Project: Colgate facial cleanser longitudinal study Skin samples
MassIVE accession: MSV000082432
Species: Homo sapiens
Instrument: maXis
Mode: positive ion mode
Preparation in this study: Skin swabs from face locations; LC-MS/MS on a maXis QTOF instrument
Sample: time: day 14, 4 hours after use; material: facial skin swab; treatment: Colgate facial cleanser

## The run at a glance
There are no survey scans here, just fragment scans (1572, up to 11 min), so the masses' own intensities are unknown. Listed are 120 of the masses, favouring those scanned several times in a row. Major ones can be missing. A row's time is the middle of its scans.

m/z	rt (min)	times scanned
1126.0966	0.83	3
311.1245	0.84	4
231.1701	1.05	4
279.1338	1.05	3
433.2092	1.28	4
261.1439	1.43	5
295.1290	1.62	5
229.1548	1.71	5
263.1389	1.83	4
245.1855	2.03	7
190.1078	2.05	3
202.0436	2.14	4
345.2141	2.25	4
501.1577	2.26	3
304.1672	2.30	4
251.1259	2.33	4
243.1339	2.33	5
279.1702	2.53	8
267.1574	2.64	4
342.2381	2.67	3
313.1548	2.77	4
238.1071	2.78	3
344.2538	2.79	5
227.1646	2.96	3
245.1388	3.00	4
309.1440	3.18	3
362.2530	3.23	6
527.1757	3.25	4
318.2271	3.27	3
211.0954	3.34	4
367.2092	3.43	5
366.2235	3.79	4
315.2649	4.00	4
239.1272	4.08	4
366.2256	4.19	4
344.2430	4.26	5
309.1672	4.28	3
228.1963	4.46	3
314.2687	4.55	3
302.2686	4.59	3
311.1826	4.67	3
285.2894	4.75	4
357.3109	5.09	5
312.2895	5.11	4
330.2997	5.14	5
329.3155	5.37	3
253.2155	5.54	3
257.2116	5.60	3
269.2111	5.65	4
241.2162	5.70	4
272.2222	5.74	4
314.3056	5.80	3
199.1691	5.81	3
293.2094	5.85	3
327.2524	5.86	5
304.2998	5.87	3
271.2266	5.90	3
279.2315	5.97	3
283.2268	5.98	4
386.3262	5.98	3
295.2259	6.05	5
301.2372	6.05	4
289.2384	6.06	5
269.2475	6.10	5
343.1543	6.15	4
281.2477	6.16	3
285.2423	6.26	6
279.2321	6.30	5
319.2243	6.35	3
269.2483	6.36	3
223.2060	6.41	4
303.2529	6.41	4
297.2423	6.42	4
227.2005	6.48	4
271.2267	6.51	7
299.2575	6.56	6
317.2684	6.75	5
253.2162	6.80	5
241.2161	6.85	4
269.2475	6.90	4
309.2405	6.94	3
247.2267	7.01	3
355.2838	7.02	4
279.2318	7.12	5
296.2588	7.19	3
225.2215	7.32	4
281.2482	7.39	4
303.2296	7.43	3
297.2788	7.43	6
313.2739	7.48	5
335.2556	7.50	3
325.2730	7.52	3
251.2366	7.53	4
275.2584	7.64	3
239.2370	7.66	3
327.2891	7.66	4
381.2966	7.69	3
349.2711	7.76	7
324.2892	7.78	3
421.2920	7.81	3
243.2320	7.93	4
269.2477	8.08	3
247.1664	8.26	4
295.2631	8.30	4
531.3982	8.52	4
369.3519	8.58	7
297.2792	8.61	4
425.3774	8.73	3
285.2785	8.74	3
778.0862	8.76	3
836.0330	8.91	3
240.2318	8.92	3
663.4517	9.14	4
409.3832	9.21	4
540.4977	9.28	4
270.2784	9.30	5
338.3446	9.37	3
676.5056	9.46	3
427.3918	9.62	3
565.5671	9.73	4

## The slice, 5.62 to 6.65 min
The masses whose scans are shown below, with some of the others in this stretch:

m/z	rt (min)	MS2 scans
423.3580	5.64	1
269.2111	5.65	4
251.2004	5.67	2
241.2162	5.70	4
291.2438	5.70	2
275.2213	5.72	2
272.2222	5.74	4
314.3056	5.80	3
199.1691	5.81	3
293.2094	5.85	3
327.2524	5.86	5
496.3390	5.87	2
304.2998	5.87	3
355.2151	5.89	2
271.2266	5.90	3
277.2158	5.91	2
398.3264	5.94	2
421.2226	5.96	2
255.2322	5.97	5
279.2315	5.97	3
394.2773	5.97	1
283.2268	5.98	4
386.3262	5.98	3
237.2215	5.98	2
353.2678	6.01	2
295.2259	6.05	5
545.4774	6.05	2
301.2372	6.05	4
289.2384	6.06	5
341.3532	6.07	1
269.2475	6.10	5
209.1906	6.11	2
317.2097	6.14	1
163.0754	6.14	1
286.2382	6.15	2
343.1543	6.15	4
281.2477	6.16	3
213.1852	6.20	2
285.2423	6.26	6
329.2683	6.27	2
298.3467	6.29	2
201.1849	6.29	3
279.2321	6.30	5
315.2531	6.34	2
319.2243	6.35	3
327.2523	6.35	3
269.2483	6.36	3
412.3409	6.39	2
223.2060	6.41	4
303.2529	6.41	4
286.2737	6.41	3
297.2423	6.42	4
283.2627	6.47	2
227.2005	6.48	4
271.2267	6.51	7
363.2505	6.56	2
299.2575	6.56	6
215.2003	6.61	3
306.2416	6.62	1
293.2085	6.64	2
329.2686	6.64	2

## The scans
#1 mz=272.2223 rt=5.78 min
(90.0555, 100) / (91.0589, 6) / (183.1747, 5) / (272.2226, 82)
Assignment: Composition C15H30NO3+; not identified further. Estimated probability 1.00. Class: Carboxylic acids and derivatives.
Peak formulas, by exact mass: 90.0555: C3H8NO2+; 183.1747: C12H23O+; 272.2226: precursor

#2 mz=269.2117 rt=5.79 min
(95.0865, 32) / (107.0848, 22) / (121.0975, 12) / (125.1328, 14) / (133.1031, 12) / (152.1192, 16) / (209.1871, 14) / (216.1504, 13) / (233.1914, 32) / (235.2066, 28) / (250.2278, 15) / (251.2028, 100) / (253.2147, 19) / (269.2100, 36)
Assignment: Composition C16H29O3+; not identified further. Estimated probability 0.90.
Peak formulas, by exact mass: 95.0865: C7H11+; 107.0848: C8H11+; 125.1328: C9H17+; 233.1914: C16H25O+; 251.2028: C16H27O2+; 269.2100: precursor

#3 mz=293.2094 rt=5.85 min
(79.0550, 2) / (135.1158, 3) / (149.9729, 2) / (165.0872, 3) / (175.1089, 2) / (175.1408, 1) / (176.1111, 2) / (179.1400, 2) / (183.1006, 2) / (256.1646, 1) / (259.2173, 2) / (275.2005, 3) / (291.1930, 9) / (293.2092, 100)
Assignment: Composition C18H29O3+; not identified further. A better scan would help confirm this.

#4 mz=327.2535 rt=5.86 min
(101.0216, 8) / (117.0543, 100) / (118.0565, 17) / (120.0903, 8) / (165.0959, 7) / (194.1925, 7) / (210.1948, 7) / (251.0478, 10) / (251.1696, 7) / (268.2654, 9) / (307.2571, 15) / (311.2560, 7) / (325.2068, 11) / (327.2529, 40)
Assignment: Tentative composition C19H35O4+. A better scan would help confirm this. Estimated probability 0.86.
Peak formulas, by exact mass: 117.0543: C5H9O3+; 327.2529: precursor

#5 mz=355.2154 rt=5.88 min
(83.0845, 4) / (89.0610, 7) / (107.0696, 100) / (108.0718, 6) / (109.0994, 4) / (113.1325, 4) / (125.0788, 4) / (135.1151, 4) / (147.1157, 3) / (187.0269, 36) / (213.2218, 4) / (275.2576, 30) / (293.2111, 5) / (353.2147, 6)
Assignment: [M+H]+ of C16H34O6S; probably 2-(2-dodecoxyethoxy)ethyl hydrogen sulfate, CCCCCCCCCCCCOCCOCCOS(=O)(=O)O or a near isomer. Estimated probability 0.72. Class: Organic sulfuric acids and derivatives.
Peak formulas, by exact mass: 89.0610: C4H9O2+; 107.0696: C4H11O3+; 187.0269: C4H11O6S+; 275.2576: C16H35O3+

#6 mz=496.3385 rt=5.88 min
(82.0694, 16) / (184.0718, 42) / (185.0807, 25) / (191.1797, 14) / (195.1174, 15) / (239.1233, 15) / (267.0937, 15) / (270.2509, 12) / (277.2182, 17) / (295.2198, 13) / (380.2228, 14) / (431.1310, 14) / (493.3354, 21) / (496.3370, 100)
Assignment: lysophosphatidylcholine; LPC 16:0; C24H50NO7P; [M+H]+.
Peak formulas, by exact mass: 185.0807: C9H13O4+; 191.1797: C14H23+; 195.1174: C15H15+; 380.2228: C17H35NO6P+; 496.3370: precursor

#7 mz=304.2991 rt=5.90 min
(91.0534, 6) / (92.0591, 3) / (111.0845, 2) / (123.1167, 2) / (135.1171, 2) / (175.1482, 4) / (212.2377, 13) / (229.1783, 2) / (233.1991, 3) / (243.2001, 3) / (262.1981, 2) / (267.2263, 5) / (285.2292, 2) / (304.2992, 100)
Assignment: Composition C21H38N+; not identified further. Estimated probability 0.98. Class: Benzene and substituted derivatives.
Peak formulas, by exact mass: 91.0534: C7H7+; 123.1167: C9H15+; 135.1171: C10H15+; 175.1482: C13H19+; 212.2377: C14H30N+; 304.2992: precursor

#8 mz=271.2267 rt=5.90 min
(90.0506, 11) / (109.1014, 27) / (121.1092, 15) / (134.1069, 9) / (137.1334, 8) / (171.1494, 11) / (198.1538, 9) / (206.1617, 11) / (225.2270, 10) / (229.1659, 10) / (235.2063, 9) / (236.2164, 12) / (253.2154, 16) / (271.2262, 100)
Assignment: Tentative composition C16H31O3+.

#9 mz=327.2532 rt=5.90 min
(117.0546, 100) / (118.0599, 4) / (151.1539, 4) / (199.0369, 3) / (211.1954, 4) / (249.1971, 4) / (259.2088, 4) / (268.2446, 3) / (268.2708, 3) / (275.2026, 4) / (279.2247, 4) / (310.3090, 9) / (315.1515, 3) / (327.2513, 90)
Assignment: Tentative composition C19H35O4+. Estimated probability 0.54.
Peak formulas, by exact mass: 117.0546: C5H9O3+; 275.2026: C18H27O2+; 327.2513: precursor

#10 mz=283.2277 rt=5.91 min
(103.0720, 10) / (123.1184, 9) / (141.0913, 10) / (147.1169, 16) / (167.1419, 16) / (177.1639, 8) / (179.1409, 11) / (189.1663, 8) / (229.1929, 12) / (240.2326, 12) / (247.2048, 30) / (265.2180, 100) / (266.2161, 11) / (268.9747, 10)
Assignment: Tentative composition C17H31O3+. Estimated probability 0.80.
Peak formulas, by exact mass: 141.0913: C8H13O2+; 147.1169: C11H15+; 177.1639: C13H21+; 247.2048: C17H27O+; 265.2180: C17H29O2+

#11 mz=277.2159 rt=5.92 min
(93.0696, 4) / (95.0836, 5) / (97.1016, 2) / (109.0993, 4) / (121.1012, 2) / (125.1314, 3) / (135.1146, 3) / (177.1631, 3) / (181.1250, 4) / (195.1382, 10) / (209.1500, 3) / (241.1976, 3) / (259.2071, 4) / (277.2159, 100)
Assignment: Composition C18H29O2+; not identified further. A better scan would help confirm this.

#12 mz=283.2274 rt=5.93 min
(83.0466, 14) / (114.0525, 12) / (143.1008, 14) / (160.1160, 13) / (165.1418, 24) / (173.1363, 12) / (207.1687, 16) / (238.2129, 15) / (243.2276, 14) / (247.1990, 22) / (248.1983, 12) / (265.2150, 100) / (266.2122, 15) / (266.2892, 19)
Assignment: Tentative composition C17H31O3+. A better scan would help confirm this. Much of the strong signal is not assigned to this ion.

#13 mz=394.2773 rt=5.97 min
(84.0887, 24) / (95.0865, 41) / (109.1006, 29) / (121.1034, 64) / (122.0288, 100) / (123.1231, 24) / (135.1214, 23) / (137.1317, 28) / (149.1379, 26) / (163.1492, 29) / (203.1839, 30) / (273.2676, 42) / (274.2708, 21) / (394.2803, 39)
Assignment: Low-mass fragments fit 163.1492 C12H19+, 95.0865 C7H11+. No formula scored well. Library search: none.

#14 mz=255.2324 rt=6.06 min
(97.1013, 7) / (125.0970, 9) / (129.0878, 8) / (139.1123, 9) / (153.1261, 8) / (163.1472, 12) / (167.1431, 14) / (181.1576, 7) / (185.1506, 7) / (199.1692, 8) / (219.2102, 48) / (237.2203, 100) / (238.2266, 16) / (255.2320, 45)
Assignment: Composition C16H31O2+; not identified further. Estimated probability 1.00.
Peak formulas, by exact mass: 97.1013: C7H13+; 125.0970: C8H13O+; 139.1123: C9H15O+; 167.1431: C11H19O+; 181.1576: C12H21O+; 199.1692: C12H23O2+; 219.2102: C16H27+; 237.2203: C16H29O+; 255.2320: precursor

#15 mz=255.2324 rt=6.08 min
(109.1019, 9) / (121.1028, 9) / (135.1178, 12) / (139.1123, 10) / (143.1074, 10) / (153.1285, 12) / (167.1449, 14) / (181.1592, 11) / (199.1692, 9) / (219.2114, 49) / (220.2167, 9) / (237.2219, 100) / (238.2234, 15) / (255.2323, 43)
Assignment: Composition C16H31O2+; not identified further. Estimated probability 1.00.
Peak formulas, by exact mass: 109.1019: C8H13+; 135.1178: C10H15+; 139.1123: C9H15O+; 143.1074: C8H15O2+; 153.1285: C10H17O+; 181.1592: C12H21O+; 199.1692: C12H23O2+; 219.2114: C16H27+; 237.2219: C16H29O+; 255.2323: precursor

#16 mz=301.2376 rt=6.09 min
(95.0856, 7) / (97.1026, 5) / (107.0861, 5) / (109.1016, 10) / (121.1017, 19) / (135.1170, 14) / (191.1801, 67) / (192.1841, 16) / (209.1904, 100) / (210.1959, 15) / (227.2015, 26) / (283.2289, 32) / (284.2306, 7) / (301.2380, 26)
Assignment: Composition C17H33O4+; not identified further. Estimated probability 1.00. Class: Glycerolipids.
Peak formulas, by exact mass: 95.0856: C7H11+; 97.1026: C7H13+; 107.0861: C8H11+; 109.1016: C8H13+; 121.1017: C9H13+; 135.1170: C10H15+; 191.1801: C14H23+; 209.1904: C14H25O+; 227.2015: C14H27O2+; 283.2289: C17H31O3+; 301.2380: precursor

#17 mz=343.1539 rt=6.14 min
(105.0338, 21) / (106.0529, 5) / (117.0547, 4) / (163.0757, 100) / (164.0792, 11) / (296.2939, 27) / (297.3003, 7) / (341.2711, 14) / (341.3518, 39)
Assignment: [M+H]+ of C20H22O5: Di(propylene glycol) dibenzoate, CC(COCC(C)OC(=O)c1ccccc1)OC(=O)c1ccccc1, or an isomer much like it. Estimated probability 0.90. Class: Benzene and substituted derivatives.
Peak formulas, by exact mass: 105.0338: C7H5O+; 163.0757: C10H11O2+
Possible structures for C20H22O5 [M+H]+ (probability): Di(propylene glycol) dibenzoate, CC(COCC(C)OC(=O)c1ccccc1)OC(=O)c1ccccc1 0.43; 2-(2-benzoyloxypropoxy)propyl benzoate, CC(COC(=O)c1ccccc1)OCC(C)OC(=O)c1ccccc1 0.17; 2-(1-benzoyloxypropan-2-yloxy)propyl benzoate, CC(COC(=O)c1ccccc1)OC(C)COC(=O)c1ccccc1 0.10; 3-(3-benzoyloxypropoxy)propyl benzoate, O=C(OCCCOCCCOC(=O)c1ccccc1)c1ccccc1 0.07; something else 0.23

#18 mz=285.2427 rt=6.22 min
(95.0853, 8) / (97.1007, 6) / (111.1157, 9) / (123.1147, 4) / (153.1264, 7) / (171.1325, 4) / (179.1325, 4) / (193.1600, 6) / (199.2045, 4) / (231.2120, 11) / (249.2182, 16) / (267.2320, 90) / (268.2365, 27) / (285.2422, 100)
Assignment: Composition C17H33O3+; not identified further. Estimated probability 0.97.
Peak formulas, by exact mass: 95.0853: C7H11+; 97.1007: C7H13+; 111.1157: C8H15+; 153.1264: C10H17O+; 199.2045: C13H27O+; 231.2120: C17H27+; 267.2320: C17H31O2+; 285.2422: precursor

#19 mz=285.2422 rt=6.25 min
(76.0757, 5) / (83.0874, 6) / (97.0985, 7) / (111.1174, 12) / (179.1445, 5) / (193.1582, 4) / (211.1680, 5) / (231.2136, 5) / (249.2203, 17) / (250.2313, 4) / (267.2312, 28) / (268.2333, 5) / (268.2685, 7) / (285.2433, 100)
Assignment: Composition C17H33O3+; not identified further. Estimated probability 0.97.
Peak formulas, by exact mass: 111.1174: C8H15+; 211.1680: C13H23O2+; 249.2203: C17H29O+; 267.2312: C17H31O2+; 285.2433: precursor

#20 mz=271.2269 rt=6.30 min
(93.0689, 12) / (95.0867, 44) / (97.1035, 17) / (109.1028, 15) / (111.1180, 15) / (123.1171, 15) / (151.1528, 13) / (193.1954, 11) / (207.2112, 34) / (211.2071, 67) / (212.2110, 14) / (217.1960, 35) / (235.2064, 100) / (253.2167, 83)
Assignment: Composition C16H31O3+; not identified further. Estimated probability 1.00.
Peak formulas, by exact mass: 93.0689: C7H9+; 95.0867: C7H11+; 111.1180: C8H15+; 123.1171: C9H15+; 193.1954: C14H25+; 207.2112: C15H27+; 211.2071: C14H27O+; 217.1960: C16H25+; 235.2064: C16H27O+; 253.2167: C16H29O2+

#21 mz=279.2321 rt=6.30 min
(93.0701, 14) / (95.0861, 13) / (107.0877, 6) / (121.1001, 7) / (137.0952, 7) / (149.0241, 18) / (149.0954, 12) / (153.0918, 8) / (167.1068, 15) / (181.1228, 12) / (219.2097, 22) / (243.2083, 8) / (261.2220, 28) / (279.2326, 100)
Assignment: Composition C18H31O2+; not identified further. Estimated probability 1.00. Class: Fatty Acyls.
Peak formulas, by exact mass: 93.0701: C7H9+; 95.0861: C7H11+; 121.1001: C9H13+; 137.0952: C9H13O+; 149.0954: C10H13O+; 153.0918: C9H13O2+; 167.1068: C10H15O2+; 181.1228: C11H17O2+; 219.2097: C16H27+; 261.2220: C18H29O+; 279.2326: precursor

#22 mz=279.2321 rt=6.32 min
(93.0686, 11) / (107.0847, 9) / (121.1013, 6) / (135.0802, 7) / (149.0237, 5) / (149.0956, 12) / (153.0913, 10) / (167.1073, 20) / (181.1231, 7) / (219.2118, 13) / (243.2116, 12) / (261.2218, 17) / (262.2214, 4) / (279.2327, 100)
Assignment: Composition C18H31O2+; not identified further. Estimated probability 1.00. Class: Fatty Acyls.
Peak formulas, by exact mass: 107.0847: C8H11+; 121.1013: C9H13+; 135.0802: C9H11O+; 149.0956: C10H13O+; 153.0913: C9H13O2+; 167.1073: C10H15O2+; 181.1231: C11H17O2+; 219.2118: C16H27+; 243.2116: C18H27+; 261.2218: C18H29O+; 279.2327: precursor

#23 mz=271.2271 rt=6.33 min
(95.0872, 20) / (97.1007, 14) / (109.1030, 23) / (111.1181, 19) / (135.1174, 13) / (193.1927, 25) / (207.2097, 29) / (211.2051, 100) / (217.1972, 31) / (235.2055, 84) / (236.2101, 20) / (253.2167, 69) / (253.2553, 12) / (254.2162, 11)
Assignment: Composition C16H31O3+; not identified further. Estimated probability 1.00.
Peak formulas, by exact mass: 97.1007: C7H13+; 111.1181: C8H15+; 135.1174: C10H15+; 207.2097: C15H27+; 211.2051: C14H27O+; 217.1972: C16H25+; 235.2055: C16H27O+; 253.2167: C16H29O2+

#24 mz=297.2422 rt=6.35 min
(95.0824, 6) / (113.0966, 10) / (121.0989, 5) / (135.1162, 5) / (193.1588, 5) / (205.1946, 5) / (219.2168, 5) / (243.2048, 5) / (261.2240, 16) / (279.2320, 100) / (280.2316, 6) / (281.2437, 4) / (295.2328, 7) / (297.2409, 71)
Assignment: C18H33O3+; most likely C18H32O3 as [M+H]+. No structure assigned. Estimated probability 0.90.
Peak formulas, by exact mass: 113.0966: C7H13O+; 135.1162: C10H15+; 193.1588: C13H21O+; 205.1946: C15H25+; 279.2320: C18H31O2+; 297.2409: precursor

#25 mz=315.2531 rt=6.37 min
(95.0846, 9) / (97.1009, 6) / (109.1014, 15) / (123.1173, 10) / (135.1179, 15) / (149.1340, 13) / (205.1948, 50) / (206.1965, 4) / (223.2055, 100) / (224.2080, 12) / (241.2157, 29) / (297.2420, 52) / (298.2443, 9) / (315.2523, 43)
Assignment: C18H35O4+; most likely C18H34O4 as [M+H]+. No structure assigned. Estimated probability 0.95.
Peak formulas, by exact mass: 95.0846: C7H11+; 97.1009: C7H13+; 109.1014: C8H13+; 123.1173: C9H15+; 135.1179: C10H15+; 149.1340: C11H17+; 205.1948: C15H25+; 223.2055: C15H27O+; 241.2157: C15H29O2+; 297.2420: C18H33O3+; 315.2523: precursor

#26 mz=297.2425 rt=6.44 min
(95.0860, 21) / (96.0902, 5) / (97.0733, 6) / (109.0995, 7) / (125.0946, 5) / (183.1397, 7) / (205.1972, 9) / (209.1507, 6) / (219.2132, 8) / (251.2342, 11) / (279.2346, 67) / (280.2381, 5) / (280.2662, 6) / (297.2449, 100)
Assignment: Composition C18H33O3+; not identified further. Estimated probability 1.00.
Peak formulas, by exact mass: 95.0860: C7H11+; 183.1397: C11H19O2+; 279.2346: C18H31O2+; 297.2449: precursor

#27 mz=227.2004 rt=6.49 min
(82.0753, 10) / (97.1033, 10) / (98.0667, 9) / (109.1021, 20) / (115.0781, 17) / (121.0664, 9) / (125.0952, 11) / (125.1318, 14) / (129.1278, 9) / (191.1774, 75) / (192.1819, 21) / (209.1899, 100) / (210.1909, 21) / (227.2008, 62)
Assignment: C14H27O2+; most likely C14H26O2 as [M+H]+. No structure assigned. Estimated probability 0.91.
Peak formulas, by exact mass: 109.1021: C8H13+; 125.0952: C8H13O+; 125.1318: C9H17+; 129.1278: C8H17O+; 209.1899: C14H25O+; 227.2008: precursor

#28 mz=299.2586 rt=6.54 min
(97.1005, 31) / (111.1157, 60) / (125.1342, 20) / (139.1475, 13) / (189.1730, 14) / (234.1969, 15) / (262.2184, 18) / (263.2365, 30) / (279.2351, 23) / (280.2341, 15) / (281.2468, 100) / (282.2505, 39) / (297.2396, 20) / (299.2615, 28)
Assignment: Composition C18H35O3+; not identified further. Estimated probability 0.93.
Peak formulas, by exact mass: 97.1005: C7H13+; 111.1157: C8H15+; 139.1475: C10H19+; 263.2365: C18H31O+; 281.2468: C18H33O2+; 299.2615: precursor
Possible structures for C18H34O3 [M+H]+ (probability): 12-Oxooctadecanoic acid, CCCCCCC(=O)CCCCCCCCCCC(=O)O 0.06; 10-Oxooctadecanoic acid, CCCCCCCCC(=O)CCCCCCCCC(=O)O 0.04; something else 0.90

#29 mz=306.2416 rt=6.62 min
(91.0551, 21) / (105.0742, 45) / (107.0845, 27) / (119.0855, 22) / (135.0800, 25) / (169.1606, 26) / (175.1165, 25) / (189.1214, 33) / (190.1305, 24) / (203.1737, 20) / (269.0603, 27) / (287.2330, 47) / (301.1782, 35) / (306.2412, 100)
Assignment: Tentative composition C19H32NO2+.

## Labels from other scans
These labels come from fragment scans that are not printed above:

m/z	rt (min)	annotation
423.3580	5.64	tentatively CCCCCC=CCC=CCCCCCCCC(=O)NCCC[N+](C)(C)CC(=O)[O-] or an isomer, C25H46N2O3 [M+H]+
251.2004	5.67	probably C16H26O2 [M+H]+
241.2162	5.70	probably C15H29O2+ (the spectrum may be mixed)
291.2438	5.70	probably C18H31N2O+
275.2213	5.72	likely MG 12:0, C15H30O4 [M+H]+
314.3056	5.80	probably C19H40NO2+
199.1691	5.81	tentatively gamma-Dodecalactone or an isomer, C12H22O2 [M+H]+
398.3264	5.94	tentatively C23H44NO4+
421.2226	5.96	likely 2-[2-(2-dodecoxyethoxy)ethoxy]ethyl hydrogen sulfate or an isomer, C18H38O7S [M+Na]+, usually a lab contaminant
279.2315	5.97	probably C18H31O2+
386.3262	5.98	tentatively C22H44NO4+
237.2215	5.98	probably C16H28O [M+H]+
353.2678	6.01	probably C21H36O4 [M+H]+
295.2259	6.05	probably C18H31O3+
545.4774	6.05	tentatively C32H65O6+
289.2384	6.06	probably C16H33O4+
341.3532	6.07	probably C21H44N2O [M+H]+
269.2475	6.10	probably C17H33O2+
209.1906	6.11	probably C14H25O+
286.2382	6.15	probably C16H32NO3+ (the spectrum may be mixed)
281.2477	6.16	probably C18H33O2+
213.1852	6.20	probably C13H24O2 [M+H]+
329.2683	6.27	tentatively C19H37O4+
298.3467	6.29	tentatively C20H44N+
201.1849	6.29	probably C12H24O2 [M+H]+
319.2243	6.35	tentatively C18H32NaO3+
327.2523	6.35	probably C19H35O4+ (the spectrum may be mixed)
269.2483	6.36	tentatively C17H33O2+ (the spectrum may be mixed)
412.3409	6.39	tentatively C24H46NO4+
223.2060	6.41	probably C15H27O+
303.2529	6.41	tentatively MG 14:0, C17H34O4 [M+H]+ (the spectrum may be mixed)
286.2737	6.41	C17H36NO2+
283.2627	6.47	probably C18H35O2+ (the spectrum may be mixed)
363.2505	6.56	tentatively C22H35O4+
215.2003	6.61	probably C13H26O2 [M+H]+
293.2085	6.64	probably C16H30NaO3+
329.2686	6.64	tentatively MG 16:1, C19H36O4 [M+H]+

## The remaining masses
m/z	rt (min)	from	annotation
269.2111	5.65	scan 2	C16H29O3+
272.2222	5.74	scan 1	C15H30NO3+
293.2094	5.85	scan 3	probably C18H29O3+
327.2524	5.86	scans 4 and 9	tentatively C19H35O4+
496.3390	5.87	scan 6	LPC 16:0, C24H50NO7P [M+H]+
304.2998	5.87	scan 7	C21H38N+
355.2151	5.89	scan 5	likely 2-(2-dodecoxyethoxy)ethyl hydrogen sulfate or an isomer, C16H34O6S [M+H]+, usually a lab contaminant
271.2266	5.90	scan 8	tentatively C16H31O3+
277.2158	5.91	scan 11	probably C18H29O2+
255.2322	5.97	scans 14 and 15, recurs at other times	C16H31O2+ (perhaps background, or a peak's tail)
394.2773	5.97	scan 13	unlabelled
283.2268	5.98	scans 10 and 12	tentatively C17H31O3+
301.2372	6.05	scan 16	C17H33O4+
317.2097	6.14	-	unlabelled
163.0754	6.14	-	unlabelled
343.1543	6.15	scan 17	Di(propylene glycol) dibenzoate or an isomer, C20H22O5 [M+H]+, usually a lab contaminant
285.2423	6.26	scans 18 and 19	C17H33O3+
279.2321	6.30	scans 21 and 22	C18H31O2+
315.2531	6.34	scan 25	probably C18H34O4 [M+H]+
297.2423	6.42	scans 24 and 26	probably C18H32O3 [M+H]+
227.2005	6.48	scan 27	probably C14H26O2 [M+H]+
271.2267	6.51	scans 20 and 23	C16H31O3+
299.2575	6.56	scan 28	C18H35O3+
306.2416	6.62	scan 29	tentatively C19H32NO2+